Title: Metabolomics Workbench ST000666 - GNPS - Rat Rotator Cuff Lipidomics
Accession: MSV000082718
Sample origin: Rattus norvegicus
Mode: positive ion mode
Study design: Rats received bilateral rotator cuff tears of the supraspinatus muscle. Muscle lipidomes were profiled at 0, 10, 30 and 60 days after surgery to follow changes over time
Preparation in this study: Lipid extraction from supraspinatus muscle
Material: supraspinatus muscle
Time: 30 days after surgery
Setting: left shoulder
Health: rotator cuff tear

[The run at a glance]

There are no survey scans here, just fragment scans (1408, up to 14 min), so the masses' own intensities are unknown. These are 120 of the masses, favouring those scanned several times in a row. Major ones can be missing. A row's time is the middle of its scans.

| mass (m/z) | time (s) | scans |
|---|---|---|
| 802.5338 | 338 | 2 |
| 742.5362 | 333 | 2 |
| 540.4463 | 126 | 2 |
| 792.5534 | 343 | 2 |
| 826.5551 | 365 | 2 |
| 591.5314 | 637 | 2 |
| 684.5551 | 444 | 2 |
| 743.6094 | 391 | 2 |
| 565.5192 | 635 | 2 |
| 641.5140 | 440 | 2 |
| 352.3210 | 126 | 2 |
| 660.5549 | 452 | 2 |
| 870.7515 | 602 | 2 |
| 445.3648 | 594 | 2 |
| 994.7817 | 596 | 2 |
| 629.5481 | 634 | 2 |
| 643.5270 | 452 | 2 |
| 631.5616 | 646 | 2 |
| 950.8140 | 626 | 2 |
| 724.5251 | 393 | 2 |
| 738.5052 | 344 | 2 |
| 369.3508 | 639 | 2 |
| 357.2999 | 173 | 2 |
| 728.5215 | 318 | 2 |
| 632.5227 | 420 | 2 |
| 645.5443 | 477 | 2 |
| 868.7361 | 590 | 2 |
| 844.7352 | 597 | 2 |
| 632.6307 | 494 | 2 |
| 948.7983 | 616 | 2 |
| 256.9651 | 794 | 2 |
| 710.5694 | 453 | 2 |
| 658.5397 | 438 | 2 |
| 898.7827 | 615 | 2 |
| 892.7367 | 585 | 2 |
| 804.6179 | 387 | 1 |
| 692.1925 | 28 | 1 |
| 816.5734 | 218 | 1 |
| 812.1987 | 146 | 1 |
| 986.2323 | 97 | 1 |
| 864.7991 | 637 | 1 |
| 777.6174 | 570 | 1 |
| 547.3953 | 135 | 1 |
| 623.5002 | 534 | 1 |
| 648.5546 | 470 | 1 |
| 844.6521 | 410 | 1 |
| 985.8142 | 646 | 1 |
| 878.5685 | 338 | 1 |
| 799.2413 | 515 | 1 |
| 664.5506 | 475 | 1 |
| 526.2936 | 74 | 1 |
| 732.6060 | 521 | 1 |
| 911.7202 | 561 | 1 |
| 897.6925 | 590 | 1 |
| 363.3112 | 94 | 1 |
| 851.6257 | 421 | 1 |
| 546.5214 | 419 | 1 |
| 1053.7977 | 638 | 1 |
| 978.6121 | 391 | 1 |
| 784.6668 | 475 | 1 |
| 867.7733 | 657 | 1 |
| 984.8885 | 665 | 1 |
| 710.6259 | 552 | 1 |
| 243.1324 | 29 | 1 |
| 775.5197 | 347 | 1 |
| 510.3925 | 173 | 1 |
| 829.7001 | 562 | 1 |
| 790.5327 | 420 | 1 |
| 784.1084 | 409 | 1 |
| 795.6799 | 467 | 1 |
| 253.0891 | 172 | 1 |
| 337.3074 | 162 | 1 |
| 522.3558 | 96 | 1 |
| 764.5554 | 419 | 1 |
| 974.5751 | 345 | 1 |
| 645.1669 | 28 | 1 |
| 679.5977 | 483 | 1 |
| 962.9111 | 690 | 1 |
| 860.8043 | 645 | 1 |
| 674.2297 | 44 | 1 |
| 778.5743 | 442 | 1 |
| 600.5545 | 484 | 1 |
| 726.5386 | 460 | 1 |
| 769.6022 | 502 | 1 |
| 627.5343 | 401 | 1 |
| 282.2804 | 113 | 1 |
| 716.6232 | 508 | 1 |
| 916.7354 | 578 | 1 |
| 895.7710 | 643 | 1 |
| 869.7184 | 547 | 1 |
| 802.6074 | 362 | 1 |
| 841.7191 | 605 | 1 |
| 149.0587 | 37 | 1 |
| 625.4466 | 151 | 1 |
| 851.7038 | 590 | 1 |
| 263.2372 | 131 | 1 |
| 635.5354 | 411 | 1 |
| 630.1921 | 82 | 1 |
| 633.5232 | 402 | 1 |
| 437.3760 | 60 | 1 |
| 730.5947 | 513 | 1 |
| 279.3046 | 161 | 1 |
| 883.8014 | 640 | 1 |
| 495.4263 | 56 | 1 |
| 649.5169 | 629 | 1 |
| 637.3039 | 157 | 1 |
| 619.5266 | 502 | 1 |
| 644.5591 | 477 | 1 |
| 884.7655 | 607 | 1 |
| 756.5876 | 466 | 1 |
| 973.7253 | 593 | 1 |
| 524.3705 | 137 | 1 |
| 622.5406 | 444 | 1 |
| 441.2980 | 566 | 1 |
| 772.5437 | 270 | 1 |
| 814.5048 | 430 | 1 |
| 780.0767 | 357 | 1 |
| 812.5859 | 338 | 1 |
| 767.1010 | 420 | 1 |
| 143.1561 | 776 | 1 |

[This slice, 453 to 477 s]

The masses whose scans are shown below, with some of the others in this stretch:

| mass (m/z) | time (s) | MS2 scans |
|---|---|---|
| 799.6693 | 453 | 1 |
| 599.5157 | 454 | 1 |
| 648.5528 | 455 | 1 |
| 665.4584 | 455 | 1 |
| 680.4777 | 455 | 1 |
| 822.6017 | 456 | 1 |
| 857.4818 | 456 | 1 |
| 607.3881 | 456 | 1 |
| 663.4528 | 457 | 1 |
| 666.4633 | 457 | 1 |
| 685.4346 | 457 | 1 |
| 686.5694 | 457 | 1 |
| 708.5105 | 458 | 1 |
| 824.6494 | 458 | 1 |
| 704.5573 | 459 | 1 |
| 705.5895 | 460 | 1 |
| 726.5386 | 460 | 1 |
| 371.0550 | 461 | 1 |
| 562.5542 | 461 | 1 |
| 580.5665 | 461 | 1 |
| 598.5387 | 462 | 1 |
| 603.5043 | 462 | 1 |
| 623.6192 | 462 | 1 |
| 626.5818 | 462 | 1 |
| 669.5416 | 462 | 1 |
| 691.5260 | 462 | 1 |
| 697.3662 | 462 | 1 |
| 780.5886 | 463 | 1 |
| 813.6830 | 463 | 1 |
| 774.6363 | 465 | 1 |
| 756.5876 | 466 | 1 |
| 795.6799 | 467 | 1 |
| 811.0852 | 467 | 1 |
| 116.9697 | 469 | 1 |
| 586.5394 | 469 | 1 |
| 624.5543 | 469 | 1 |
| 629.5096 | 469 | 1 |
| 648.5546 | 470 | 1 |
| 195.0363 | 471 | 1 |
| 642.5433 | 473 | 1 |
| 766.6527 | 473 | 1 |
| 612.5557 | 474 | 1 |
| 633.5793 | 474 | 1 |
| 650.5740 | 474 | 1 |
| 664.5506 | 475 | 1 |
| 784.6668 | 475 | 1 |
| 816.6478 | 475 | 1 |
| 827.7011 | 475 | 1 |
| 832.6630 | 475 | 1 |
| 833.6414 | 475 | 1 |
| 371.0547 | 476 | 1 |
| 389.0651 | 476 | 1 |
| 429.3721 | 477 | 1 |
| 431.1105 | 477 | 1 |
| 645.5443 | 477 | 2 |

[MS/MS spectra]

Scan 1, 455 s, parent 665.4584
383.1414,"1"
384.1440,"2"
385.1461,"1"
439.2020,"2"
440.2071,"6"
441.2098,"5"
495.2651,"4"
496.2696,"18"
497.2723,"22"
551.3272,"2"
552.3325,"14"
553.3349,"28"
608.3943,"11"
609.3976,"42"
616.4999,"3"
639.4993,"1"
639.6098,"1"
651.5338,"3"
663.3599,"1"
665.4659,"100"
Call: Tentative composition C42H64O4P+. The selected precursor is its M+2 isotope peak.

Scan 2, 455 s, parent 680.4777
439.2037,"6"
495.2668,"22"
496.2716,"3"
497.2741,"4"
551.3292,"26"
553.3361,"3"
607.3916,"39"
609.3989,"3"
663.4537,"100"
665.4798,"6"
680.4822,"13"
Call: Likely Tris(2,4-di-tert-butylphenyl)phosphate, CC(C)(C)c1ccc(OP(=O)(Oc2ccc(C(C)(C)C)cc2C(C)(C)C)Oc2ccc(C(C)(C)C)cc2C(C)(C)C)c(C(C)(C)C)c1 (C42H63O4P, [M+NH4]+). Confidence 0.73. Likely class: Organic phosphoric acids and derivatives.
Candidates for C42H63O4P [M+NH4]+, with the chance of each:
- Tris(2,4-di-tert-butylphenyl)phosphate, CC(C)(C)c1ccc(OP(=O)(Oc2ccc(C(C)(C)C)cc2C(C)(C)C)Oc2ccc(C(C)(C)C)cc2C(C)(C)C)c(C(C)(C)C)c1 0.73
- tris(3,5-ditert-butylphenyl) phosphate, CC(C)(C)c1cc(OP(=O)(Oc2cc(C(C)(C)C)cc(C(C)(C)C)c2)Oc2cc(C(C)(C)C)cc(C(C)(C)C)c2)cc(C(C)(C)C)c1 0.04
- something else 0.23
Annotated peaks:
- 439.2037 C26H32O4P+
- 495.2668 C30H40O4P+
- 551.3292 C34H48O4P+
- 607.3916 C38H56O4P+ (C4H11N lost)
- 663.4537 C42H64O4P+ (NH3 lost)
- 680.4822 C42H67NO4P+ precursor

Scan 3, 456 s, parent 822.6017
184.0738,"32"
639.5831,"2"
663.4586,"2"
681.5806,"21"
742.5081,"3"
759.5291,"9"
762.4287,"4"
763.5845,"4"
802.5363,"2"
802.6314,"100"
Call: Tentative composition C47H85NO8P+. This scan alone may not settle the call.

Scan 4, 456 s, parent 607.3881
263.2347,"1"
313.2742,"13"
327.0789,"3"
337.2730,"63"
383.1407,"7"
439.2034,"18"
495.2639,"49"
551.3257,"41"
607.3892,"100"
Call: Tentative composition C38H56O4P+. This scan alone may not settle the call. Confidence 0.77.
Annotated peaks:
- 383.1407 C22H24O4P+
- 439.2034 C26H32O4P+
- 495.2639 C30H40O4P+
- 551.3257 C34H48O4P+ (C4H8 lost)
- 607.3892 C38H56O4P+ precursor

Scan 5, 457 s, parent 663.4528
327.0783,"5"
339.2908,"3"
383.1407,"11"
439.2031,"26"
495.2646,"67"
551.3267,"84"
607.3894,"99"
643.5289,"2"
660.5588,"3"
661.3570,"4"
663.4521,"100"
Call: Appears at about the same time as scan 2, and the two masses fit one molecule, C42H63O4P, as [M+NH4]+ there and [M+H]+ here. Putatively Tris(2,4-di-tert-butylphenyl)phosphate (C42H63O4P, [M+H]+): CC(C)(C)c1ccc(OP(=O)(Oc2ccc(C(C)(C)C)cc2C(C)(C)C)Oc2ccc(C(C)(C)C)cc2C(C)(C)C)c(C(C)(C)C)c1 No standard was run, so an isomer is possible.
Annotated peaks:
- 383.1407 C22H24O4P+
- 439.2031 C26H32O4P+
- 495.2646 C30H40O4P+
- 551.3267 C34H48O4P+
- 607.3894 C38H56O4P+ (C4H8 lost)
- 663.4521 C42H64O4P+ precursor

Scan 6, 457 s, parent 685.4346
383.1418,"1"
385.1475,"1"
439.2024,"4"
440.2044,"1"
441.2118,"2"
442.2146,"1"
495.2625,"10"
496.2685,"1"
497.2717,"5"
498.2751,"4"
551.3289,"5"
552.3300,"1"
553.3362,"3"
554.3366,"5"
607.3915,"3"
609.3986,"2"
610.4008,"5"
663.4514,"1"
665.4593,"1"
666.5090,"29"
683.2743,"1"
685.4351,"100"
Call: Comes out with scan 2, and together they fit one molecule, C42H63O4P, as [M+NH4]+ there and [M+Na]+ here. That would make the ion C42H63NaO4P+.

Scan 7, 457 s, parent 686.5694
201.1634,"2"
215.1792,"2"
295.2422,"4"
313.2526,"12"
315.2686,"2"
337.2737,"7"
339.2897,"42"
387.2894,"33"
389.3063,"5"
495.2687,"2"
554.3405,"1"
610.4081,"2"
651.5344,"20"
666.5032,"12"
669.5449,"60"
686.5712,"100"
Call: Fragments are those of a diacylglycerol. Mass fits DG 18:1_22:5, C43H72O5, as [M+NH4]+.
Annotated peaks:
- 295.2422 C22H31+
- 313.2526 C22H33O+
- 337.2737 C21H37O3+
- 339.2897 C21H39O3+
- 387.2894 C25H39O3+
- 389.3063 C25H41O3+
- 651.5344 C43H71O4+ (H2O + NH3 lost)
- 669.5449 C43H73O5+ (NH3 lost)
- 686.5712 C43H76NO5+ precursor

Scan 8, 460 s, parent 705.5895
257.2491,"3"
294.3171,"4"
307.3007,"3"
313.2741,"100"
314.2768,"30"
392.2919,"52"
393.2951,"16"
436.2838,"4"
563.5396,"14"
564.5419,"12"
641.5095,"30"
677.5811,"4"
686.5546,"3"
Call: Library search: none. Tentative formulas, best first: C39H82N2O6P+ 0.15.

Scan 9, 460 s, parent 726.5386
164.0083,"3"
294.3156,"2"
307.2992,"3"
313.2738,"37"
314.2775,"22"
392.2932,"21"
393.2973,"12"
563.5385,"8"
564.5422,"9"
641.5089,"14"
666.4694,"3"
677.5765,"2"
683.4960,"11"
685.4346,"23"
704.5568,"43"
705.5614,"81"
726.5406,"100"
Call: The ion is C39H78NNaO7P+. Another ion of the same compound would help confirm this.

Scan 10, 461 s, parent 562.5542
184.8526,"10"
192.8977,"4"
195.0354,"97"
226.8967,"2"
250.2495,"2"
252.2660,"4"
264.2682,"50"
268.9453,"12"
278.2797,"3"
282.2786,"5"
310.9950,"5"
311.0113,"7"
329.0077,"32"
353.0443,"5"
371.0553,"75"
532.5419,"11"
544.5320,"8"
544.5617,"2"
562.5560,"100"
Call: Tentative composition C37H72NO2+. Much of the strong signal is not assigned to this ion.

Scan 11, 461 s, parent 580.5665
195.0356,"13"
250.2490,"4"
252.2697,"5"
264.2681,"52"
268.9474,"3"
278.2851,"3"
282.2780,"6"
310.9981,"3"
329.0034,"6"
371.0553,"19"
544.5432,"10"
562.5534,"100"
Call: Fragments are those of a ceramide. Mass fits Cer 18:1;O2/19:0, C37H73NO3, as [M+H]+. Double-bond positions are not determined.
Annotated peaks:
- 252.2697 C17H34N+
- 264.2681 C18H34N+
- 282.2780 C18H36NO+
- 544.5432 C37H70NO+ (2 H2O lost)
- 562.5534 C37H72NO2+ (H2O lost)

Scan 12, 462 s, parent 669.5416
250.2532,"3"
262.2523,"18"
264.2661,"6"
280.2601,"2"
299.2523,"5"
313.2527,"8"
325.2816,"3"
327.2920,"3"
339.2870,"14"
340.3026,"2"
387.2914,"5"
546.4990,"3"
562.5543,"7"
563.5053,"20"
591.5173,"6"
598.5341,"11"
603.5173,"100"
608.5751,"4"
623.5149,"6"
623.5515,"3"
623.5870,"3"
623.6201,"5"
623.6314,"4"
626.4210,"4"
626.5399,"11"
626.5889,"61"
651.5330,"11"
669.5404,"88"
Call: Elutes with scan 7, and the two masses fit one molecule, C43H72O5, as [M+NH4]+ there and [M+H]+ here. From this scan alone: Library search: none. No formula scored well. Losses from the precursor: H2O to 651.5330, HNCO to 626.5399.

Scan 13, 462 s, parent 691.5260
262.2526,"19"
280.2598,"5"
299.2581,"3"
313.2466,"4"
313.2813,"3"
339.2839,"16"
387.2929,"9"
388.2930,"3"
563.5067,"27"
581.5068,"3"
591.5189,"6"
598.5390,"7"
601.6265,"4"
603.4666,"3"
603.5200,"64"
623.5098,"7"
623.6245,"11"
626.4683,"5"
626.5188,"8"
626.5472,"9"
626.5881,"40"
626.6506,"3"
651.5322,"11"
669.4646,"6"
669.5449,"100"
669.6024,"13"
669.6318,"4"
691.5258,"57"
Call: Appears at about the same time as scan 7, and together they fit one molecule, C43H72O5, as [M+NH4]+ there and [M+Na]+ here. The ion is then C43H72NaO5+.

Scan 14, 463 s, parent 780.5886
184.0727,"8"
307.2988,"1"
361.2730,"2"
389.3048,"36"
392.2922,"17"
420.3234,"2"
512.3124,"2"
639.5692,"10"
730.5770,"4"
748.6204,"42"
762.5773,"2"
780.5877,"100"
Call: The ion is C45H83NO7P+. Confidence 0.99. Likely class: Glycerophospholipids.
Annotated peaks:
- 184.0727 C5H15NO4P+
- 361.2730 C23H37O3+
- 389.3048 C25H41O3+
- 392.2922 C20H43NO4P+
- 512.3124 C27H47NO6P+
- 639.5692 C43H75O3+
- 730.5770 C41H81NO7P+ (C4H2 lost)
- 780.5877 C45H83NO7P+ precursor

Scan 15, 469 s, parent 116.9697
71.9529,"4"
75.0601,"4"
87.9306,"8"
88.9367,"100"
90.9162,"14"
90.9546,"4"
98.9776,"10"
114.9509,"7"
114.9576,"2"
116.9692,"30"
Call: Likely inorganic or metal-containing ion. Confidence 0.80.

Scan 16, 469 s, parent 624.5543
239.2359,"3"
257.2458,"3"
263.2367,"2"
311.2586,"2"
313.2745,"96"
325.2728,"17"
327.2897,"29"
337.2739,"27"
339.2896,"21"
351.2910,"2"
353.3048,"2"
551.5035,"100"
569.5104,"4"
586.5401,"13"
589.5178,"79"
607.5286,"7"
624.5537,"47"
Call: Lipid: DG 35:2 (C38H70O5, [M+NH4]+).
Annotated peaks:
- 313.2745 C19H37O3+
- 325.2728 C20H37O3+
- 327.2897 C20H39O3+
- 337.2739 C21H37O3+
- 339.2896 C21H39O3+
- 551.5035 C35H67O4+ (C3H7NO lost)
- 586.5401 C35H72NO5+ (C3H2 lost)
- 589.5178 C38H69O4+ (H2O + NH3 lost)
- 607.5286 C38H71O5+ (NH3 lost)
- 624.5537 C38H74NO5+ precursor

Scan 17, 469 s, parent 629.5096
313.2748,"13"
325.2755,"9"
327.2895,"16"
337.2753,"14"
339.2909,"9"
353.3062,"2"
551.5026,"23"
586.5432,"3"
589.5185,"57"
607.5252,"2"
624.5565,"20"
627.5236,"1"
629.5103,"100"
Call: Appears at about the same time as scan 16, and together they fit one molecule, C38H70O5, as [M+NH4]+ there and [M+Na]+ here. The ion is then C38H70NaO5+.
Annotated peaks:
- 313.2748 C19H37O3+
- 325.2755 C20H37O3+
- 327.2895 C20H39O3+
- 337.2753 C21H37O3+
- 339.2909 C21H39O3+
- 629.5103 C38H70NaO5+ precursor

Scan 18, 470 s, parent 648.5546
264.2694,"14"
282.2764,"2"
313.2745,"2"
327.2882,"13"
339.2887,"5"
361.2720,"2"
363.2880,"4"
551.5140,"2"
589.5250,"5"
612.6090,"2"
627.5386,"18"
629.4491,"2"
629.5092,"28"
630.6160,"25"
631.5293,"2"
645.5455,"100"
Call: Tentative composition C40H74NO5+. Much of the strong signal is not assigned to this ion.

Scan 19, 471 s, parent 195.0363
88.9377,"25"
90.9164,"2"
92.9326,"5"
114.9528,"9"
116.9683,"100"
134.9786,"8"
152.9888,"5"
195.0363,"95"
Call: Likely inorganic or metal-containing ion. Confidence 0.80.

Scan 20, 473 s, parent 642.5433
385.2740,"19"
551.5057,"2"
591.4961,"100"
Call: Tentative composition C41H72NO4+.

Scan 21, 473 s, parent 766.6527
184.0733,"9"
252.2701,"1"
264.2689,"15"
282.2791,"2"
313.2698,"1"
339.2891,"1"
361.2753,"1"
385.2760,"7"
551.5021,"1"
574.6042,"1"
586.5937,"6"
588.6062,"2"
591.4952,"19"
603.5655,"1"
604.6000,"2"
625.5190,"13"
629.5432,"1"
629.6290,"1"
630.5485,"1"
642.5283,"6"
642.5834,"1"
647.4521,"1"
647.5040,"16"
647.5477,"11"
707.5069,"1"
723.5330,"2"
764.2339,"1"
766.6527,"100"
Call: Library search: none. No formula scored well. Losses from the precursor: C6H10O5 to 604.6000, C6H12O6 to 586.5937.

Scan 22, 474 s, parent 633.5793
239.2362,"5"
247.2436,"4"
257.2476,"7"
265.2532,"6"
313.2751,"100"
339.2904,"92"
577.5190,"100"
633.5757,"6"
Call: Tentative composition C41H77O4+. Confidence 0.80.
Annotated peaks:
- 239.2362 C16H31O+
- 257.2476 C16H33O2+
- 265.2532 C18H33O+
- 313.2751 C19H37O3+
- 339.2904 C21H39O3+
- 577.5190 C37H69O4+ (C4H8 lost)
- 633.5757 C41H77O4+ precursor

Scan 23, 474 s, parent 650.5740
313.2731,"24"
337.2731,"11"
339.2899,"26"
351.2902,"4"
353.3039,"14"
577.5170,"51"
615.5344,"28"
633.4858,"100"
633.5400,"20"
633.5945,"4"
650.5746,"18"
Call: Tentative composition C40H76NO5+. This scan alone may not settle the call. Confidence 0.81.
Annotated peaks:
- 313.2731 C19H37O3+
- 337.2731 C21H37O3+
- 339.2899 C21H39O3+
- 353.3039 C22H41O3+
- 577.5170 C37H69O4+ (C3H7NO lost)
- 615.5344 C40H71O4+ (H2O + NH3 lost)
- 650.5746 C40H76NO5+ precursor

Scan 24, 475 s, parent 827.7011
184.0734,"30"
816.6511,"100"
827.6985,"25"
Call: Tentative composition C48H96N2O6P+. Much of the strong signal is not assigned to this ion.

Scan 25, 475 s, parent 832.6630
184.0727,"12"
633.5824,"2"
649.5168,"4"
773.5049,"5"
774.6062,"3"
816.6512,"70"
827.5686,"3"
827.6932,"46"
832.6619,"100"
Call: Tentatively the lipid HexCer 42:2;O2 (C48H91NO8, [M+Na]+). Another ion of the same compound would help confirm this. Confidence 0.51.
Annotated peaks:
- 816.6512 C48H89NaO8+•
- 832.6619 C48H91NNaO8+ precursor

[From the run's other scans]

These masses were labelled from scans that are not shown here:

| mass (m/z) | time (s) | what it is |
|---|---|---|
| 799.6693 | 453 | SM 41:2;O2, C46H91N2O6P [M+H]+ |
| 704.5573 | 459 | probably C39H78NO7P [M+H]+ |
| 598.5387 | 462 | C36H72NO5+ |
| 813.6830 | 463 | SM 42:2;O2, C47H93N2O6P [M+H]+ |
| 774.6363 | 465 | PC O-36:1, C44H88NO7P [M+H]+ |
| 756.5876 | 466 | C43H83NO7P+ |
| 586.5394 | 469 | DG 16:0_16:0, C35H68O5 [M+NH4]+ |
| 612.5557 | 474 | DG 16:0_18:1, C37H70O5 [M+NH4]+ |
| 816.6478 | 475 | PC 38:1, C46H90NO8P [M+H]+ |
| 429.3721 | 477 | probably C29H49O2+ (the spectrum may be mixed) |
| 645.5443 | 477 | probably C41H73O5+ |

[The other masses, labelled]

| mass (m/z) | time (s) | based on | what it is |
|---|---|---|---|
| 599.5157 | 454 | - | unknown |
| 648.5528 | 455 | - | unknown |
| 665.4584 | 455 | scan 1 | perhaps an isotope peak of C42H64O4P+ |
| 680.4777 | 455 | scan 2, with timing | probably [M+NH4]+ of the molecule that gives 663.4528 (putatively Tris(2,4-di-tert-butylphenyl)phosphate), usually a lab contaminant |
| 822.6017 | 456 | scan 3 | tentatively C47H85NO8P+ |
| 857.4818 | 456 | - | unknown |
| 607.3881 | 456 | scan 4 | tentatively C38H56O4P+ |
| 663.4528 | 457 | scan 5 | putatively Tris(2,4-di-tert-butylphenyl)phosphate, C42H63O4P [M+H]+, usually a lab contaminant |
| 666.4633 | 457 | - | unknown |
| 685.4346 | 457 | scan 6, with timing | probably [M+Na]+ of the molecule that gives 663.4528 (putatively Tris(2,4-di-tert-butylphenyl)phosphate), usually a lab contaminant |
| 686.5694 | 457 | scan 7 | DG 18:1_22:5, C43H72O5 [M+NH4]+ |
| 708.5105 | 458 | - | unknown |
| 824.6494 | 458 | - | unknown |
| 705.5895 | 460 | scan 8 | unknown |
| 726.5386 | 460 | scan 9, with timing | probably [M+Na]+ of the molecule that gives 704.5573 (C39H78NO7P) |
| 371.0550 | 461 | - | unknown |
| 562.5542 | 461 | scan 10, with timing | probably [M+H-H2O]+ of the molecule that gives 580.5665 (Cer 18:1;O2/19:0) |
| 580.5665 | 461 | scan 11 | Cer 18:1;O2/19:0, C37H73NO3 [M+H]+ |
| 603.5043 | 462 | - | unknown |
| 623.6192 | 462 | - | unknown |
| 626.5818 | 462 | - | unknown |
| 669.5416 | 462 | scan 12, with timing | probably [M+H]+ of the molecule that gives 686.5694 (DG 18:1_22:5) |
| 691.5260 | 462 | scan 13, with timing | probably [M+Na]+ of the molecule that gives 686.5694 (DG 18:1_22:5) |
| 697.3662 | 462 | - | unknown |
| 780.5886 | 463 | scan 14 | C45H83NO7P+ |
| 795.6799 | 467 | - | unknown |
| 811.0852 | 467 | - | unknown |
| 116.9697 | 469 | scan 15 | probably an inorganic or metal-containing ion |
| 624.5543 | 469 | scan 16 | DG 35:2, C38H70O5 [M+NH4]+ |
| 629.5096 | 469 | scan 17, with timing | probably [M+Na]+ of the molecule that gives 624.5543 (DG 35:2) |
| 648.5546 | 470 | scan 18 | tentatively C40H74NO5+ (the spectrum may be mixed) |
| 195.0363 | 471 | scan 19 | probably an inorganic or metal-containing ion |
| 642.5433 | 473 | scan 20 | tentatively C41H72NO4+ |
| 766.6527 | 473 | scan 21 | unknown |
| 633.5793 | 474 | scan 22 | tentatively C41H77O4+ |
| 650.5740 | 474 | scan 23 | tentatively C40H76NO5+ |
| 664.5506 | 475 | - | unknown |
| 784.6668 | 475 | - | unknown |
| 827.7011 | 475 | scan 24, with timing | tentatively C48H96N2O6P+ (the spectrum may be mixed), though it may just be [M+NH4]+ of the molecule that gives 832.6630 (tentatively HexCer 42:2;O2) |
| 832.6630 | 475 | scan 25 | tentatively HexCer 42:2;O2, C48H91NO8 [M+Na]+ |
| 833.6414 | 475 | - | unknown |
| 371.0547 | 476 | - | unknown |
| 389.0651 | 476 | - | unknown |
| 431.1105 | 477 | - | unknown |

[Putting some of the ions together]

- At 457 s, 3 masses probably come from one molecule, putatively Tris(2,4-di-tert-butylphenyl)phosphate (C42H63O4P), usually a lab contaminant: 663.4528 [M+H]+, 685.4346 [M+Na]+ and 680.4777 [M+NH4]+.
- At 457 s, 3 masses probably come from one molecule, DG 18:1_22:5 (C43H72O5): 686.5694 [M+NH4]+, 669.5416 [M+H]+ and 691.5260 [M+Na]+.
- At 459 s, 2 masses probably come from one molecule, C39H78NO7P: 704.5573 [M+H]+ and 726.5386 [M+Na]+.
- At 461 s, 2 masses probably come from one molecule, Cer 18:1;O2/19:0 (C37H73NO3): 580.5665 [M+H]+ and 562.5542 [M+H-H2O]+.
- At 469 s, 2 masses probably come from one molecule, DG 35:2 (C38H70O5): 624.5543 [M+NH4]+ and 629.5096 [M+Na]+.